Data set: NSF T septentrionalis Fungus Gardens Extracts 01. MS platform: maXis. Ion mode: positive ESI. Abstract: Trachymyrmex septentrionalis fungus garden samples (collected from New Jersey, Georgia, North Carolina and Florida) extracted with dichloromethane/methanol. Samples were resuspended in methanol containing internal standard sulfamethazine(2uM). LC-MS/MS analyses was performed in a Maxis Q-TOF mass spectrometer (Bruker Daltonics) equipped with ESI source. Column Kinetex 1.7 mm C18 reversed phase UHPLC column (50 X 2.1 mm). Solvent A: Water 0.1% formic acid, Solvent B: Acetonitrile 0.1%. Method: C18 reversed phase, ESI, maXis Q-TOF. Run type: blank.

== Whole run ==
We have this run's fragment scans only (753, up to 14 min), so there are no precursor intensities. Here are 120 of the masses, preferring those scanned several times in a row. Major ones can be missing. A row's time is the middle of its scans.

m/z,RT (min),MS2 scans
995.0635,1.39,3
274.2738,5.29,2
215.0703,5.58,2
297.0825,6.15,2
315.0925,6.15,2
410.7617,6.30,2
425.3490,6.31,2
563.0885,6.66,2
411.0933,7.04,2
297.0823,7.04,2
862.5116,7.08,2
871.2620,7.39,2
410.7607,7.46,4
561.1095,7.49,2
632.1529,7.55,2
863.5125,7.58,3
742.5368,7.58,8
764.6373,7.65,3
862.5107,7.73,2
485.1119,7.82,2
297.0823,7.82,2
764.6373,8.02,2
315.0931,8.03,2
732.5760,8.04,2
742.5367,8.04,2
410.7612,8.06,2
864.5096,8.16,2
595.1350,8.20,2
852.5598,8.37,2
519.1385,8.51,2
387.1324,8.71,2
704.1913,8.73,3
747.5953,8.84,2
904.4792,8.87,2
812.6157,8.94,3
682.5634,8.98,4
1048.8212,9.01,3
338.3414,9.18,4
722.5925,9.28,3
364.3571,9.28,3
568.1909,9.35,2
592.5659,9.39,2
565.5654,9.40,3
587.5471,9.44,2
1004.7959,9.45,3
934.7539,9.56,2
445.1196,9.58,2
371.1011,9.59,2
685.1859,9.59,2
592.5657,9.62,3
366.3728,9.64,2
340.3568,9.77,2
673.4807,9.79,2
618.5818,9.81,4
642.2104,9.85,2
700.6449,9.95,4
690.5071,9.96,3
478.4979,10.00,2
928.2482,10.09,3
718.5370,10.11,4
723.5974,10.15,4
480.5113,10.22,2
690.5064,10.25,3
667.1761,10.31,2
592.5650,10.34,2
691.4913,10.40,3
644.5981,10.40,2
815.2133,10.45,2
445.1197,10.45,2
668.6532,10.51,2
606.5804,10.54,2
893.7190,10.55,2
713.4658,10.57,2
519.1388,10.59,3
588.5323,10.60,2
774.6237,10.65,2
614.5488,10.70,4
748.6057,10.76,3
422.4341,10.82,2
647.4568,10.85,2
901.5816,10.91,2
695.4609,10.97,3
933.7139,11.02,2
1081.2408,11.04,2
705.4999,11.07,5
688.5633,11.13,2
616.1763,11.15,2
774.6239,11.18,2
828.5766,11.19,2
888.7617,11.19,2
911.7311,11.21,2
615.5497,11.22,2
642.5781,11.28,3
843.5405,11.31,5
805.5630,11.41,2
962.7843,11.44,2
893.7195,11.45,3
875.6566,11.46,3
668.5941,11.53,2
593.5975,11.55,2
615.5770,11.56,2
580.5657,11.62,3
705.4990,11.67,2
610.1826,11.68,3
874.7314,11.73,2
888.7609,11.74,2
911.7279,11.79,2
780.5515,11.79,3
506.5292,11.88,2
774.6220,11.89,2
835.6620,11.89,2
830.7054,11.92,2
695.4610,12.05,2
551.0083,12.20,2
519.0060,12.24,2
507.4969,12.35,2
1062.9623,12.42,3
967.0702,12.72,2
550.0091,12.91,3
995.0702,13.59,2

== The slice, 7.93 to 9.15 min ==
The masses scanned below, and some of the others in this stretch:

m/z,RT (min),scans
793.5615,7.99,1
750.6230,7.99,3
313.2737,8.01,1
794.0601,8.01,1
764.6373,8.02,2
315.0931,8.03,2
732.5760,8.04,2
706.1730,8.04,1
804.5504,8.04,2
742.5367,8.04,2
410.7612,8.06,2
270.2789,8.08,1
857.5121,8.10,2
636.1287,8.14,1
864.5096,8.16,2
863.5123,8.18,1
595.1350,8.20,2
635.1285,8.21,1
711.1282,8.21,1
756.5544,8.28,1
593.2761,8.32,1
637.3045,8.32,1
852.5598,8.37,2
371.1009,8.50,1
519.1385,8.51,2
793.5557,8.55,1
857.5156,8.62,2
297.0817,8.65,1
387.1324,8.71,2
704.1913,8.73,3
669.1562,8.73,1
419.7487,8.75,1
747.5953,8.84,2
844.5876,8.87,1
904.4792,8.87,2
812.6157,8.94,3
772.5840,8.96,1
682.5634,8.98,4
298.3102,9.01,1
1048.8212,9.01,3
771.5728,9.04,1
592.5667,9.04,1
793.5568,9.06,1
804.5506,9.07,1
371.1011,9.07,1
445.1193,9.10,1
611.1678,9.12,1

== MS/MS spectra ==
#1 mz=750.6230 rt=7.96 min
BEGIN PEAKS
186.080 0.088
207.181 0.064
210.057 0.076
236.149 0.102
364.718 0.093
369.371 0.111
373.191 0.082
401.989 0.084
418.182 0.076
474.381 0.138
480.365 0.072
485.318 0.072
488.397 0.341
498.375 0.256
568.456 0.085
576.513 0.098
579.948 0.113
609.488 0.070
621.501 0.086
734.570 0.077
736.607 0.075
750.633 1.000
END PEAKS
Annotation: Tentative composition C45H84NO7+.

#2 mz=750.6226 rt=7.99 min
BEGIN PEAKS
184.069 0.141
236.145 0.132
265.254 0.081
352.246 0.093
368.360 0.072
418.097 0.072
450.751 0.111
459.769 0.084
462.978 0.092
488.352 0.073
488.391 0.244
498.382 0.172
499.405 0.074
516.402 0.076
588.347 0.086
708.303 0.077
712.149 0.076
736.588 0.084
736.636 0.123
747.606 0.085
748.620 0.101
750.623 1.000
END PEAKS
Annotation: Tentative composition C45H84NO7+.

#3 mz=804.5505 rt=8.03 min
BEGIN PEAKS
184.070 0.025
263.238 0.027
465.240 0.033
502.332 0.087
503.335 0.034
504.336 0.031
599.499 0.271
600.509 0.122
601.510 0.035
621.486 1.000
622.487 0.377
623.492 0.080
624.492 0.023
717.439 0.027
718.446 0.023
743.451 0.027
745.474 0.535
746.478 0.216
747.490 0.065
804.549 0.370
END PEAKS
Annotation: Peaks explained: 747.490 C41H73NaO8P+, 745.474 C41H71NaO8P+, 599.499 C37H68NaO4+. Ion formula C44H80NNaO8P+; adduct and structure open. Class: Glycerophospholipids.

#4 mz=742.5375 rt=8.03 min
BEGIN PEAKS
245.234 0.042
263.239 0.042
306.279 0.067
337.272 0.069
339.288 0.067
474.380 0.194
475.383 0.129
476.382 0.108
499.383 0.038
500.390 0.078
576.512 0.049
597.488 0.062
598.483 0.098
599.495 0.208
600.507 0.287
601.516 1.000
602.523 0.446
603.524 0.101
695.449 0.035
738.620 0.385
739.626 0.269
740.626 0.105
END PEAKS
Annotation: Lipid: PE 36:3 (C41H76NO8P, [M+H]+). Sum composition; the individual chains are not resolved.

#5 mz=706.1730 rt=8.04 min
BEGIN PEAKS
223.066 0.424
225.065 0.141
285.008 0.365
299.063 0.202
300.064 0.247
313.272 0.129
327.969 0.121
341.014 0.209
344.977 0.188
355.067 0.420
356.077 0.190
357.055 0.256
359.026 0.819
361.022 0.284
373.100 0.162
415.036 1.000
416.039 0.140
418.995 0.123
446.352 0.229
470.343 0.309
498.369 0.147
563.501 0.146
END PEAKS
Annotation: Likely siloxane background ion. A better scan would help confirm this.

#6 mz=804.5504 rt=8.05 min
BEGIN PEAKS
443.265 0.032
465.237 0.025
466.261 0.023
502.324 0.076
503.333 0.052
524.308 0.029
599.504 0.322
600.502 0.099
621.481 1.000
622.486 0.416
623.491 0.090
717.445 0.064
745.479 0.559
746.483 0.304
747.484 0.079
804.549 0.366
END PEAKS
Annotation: Precursor loses C3H9N to 745.479. Fragment formulas: 745.479 C41H71NaO8P+, 717.445 C39H67NaO8P+, 599.504 C39H67O4+. Tentatively the lipid PC 36:4 (C44H80NO8P, [M+Na]+).

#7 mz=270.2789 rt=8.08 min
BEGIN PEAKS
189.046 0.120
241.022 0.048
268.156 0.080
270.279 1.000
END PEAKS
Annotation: Tentative composition C17H36NO+.

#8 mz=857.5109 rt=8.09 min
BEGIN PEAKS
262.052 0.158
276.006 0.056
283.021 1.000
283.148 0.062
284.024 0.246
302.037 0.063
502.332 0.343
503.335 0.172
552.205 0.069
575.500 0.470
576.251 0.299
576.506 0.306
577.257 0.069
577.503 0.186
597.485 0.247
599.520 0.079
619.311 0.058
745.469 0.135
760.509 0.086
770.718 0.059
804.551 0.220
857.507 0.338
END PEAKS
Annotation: Tentatively the lipid PI 34:2 (C43H79O13P, [M+Na]+).

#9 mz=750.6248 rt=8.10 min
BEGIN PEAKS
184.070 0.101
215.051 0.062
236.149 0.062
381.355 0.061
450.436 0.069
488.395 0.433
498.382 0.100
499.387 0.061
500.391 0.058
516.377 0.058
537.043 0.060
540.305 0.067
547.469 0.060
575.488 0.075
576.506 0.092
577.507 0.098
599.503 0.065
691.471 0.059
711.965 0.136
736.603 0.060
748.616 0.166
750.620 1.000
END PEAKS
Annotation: Tentative composition C45H84NO7+.

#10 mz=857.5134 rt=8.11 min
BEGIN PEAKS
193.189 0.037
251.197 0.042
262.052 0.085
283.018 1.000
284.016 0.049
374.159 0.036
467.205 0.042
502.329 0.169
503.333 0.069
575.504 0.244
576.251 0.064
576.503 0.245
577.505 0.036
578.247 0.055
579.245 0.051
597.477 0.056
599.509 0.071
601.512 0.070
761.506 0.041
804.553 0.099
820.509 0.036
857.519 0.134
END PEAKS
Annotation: Fragment formulas: 575.504 C37H67O4+, 283.018 C6H13NaO9P+. Probably PI 34:2, C43H79O13P, as [M+Na]+.

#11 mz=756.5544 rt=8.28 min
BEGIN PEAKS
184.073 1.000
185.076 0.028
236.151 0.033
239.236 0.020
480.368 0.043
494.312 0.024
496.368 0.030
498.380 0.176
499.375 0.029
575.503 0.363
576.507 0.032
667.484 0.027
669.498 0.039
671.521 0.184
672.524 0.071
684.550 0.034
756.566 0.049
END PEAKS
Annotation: phosphatidylcholine; PC 34:3; C42H78NO8P; [M+H]+. Sum composition; the individual chains are not resolved.

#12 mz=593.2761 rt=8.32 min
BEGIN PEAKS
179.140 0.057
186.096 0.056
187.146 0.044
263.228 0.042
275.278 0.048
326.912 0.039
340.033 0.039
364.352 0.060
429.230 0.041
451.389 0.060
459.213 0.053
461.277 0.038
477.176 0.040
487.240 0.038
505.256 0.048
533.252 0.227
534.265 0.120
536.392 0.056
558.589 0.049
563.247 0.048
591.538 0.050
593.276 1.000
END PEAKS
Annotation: Tentative composition C35H37N4O5+. A better scan would help confirm this.

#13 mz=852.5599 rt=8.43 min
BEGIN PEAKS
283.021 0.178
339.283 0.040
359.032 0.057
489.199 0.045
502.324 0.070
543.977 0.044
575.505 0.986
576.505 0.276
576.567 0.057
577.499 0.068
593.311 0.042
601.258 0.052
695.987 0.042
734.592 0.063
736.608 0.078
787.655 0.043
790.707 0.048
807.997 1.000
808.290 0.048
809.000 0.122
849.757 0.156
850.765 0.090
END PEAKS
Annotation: Level 3: PI 34:2 | C43H79O13P | [M+NH4]+.

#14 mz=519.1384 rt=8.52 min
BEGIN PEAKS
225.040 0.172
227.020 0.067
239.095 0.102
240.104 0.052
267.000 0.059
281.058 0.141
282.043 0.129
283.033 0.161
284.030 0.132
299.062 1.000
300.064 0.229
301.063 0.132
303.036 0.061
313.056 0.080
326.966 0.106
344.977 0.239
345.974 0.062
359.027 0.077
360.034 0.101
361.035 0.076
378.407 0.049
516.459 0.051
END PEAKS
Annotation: Likely siloxane background ion. A better scan would help confirm this.

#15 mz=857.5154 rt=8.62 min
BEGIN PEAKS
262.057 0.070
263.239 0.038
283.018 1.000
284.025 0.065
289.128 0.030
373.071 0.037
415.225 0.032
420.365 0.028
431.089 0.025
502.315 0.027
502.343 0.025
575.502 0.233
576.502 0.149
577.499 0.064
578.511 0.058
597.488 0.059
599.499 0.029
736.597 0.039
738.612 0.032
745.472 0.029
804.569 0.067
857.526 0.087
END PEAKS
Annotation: C43H79NaO13P+; most likely C43H79O13P as [M+Na]+. No structure assigned. Class: Glycerophospholipids.

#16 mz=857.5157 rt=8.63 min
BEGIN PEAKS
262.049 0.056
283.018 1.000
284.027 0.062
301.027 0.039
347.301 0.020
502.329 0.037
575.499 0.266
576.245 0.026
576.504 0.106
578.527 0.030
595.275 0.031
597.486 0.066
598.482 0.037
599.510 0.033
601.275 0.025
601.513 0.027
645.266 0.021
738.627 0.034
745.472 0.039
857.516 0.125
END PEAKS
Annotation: C43H79NaO13P+; most likely C43H79O13P as [M+Na]+. No structure assigned. Class: Glycerophospholipids.

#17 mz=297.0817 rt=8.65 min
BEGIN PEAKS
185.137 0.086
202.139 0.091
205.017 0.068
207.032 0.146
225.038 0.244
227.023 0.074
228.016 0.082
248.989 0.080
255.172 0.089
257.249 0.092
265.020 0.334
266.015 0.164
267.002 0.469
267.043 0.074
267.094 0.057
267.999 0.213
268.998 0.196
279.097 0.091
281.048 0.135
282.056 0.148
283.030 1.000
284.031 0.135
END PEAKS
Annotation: Likely siloxane background ion. A better scan would help confirm this.

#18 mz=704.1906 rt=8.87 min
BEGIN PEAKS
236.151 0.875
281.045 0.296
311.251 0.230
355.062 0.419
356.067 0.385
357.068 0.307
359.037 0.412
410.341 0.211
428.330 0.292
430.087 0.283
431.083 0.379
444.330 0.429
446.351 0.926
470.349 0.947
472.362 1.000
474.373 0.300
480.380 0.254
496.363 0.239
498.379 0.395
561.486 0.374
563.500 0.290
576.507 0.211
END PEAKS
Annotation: Likely siloxane background ion. A better scan would help confirm this.

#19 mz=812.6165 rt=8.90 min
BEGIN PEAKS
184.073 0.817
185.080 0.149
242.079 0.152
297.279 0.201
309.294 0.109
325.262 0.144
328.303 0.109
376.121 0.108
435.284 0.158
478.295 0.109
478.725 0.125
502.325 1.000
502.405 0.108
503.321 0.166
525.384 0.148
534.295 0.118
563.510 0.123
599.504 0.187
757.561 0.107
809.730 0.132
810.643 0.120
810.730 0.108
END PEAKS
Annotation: Assigned ions: 297.279 C19H37O2+, 184.073 C5H15NO4P+. Lipid: PC 38:3 (C46H86NO8P, [M+H]+).

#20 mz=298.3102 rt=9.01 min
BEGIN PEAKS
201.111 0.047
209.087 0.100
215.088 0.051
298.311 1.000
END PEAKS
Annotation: Ion formula C19H40NO+; adduct and structure open.

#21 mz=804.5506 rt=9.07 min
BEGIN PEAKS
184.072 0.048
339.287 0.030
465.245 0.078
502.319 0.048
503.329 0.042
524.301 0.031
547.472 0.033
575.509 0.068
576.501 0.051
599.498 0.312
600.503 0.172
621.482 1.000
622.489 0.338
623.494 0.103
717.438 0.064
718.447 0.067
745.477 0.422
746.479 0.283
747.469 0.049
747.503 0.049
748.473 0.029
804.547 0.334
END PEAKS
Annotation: Precursor loses C3H9N to 745.477. Tentatively the lipid PC 36:4 (C44H80NO8P, [M+Na]+).

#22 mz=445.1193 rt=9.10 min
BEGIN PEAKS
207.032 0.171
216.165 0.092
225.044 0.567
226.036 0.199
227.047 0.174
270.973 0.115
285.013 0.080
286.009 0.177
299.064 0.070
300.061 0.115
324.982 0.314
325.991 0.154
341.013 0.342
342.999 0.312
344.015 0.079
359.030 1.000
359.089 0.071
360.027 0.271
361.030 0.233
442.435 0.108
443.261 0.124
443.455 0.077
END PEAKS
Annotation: Likely siloxane background ion.

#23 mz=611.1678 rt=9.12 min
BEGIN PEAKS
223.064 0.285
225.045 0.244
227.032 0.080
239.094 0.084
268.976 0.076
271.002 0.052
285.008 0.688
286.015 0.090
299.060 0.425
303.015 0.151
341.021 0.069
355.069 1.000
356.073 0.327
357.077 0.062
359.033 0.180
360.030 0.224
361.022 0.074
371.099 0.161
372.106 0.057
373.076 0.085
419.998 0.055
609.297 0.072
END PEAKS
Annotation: Likely siloxane background ion.

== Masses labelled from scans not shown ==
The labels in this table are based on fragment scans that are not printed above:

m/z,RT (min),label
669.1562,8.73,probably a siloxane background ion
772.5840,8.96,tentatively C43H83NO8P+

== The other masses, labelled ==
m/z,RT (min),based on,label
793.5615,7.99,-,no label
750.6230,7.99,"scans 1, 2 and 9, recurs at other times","tentatively C45H84NO7+ (perhaps background, or a peak's tail)"
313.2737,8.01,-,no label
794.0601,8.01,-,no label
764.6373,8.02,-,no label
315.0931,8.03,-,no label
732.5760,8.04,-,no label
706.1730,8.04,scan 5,probably a siloxane background ion
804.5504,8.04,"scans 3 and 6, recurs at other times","tentatively PC 36:4, C44H80NO8P [M+Na]+ (perhaps background, or a peak's tail)"
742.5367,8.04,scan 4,"PE 36:3, C41H76NO8P [M+H]+"
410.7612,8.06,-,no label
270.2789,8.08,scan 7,tentatively C17H36NO+
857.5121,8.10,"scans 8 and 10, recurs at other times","likely PI 34:2, C43H79O13P [M+Na]+ (perhaps background, or a peak's tail)"
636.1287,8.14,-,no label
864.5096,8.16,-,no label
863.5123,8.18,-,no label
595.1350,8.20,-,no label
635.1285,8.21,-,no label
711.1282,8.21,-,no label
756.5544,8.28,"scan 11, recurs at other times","PC 34:3, C42H78NO8P [M+H]+ (perhaps background, or a peak's tail)"
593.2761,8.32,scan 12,tentatively C35H37N4O5+
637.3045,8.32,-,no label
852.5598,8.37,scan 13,"PI 34:2, C43H79O13P [M+NH4]+"
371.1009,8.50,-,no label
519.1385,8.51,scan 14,probably a siloxane background ion
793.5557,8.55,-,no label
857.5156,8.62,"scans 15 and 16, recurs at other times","probably C43H79O13P [M+Na]+ (perhaps background, or a peak's tail)"
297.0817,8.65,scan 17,probably a siloxane background ion
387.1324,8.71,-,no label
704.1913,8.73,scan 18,probably a siloxane background ion
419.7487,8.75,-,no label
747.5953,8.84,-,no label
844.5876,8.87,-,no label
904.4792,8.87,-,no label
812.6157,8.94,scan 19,"PC 38:3, C46H86NO8P [M+H]+"
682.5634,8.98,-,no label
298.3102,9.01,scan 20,probably C19H40NO+
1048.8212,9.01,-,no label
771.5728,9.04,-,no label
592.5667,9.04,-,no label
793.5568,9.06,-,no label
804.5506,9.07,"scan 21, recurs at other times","tentatively PC 36:4, C44H80NO8P [M+Na]+ (perhaps background, or a peak's tail)"
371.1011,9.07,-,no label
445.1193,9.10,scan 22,probably a siloxane background ion
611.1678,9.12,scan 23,probably a siloxane background ion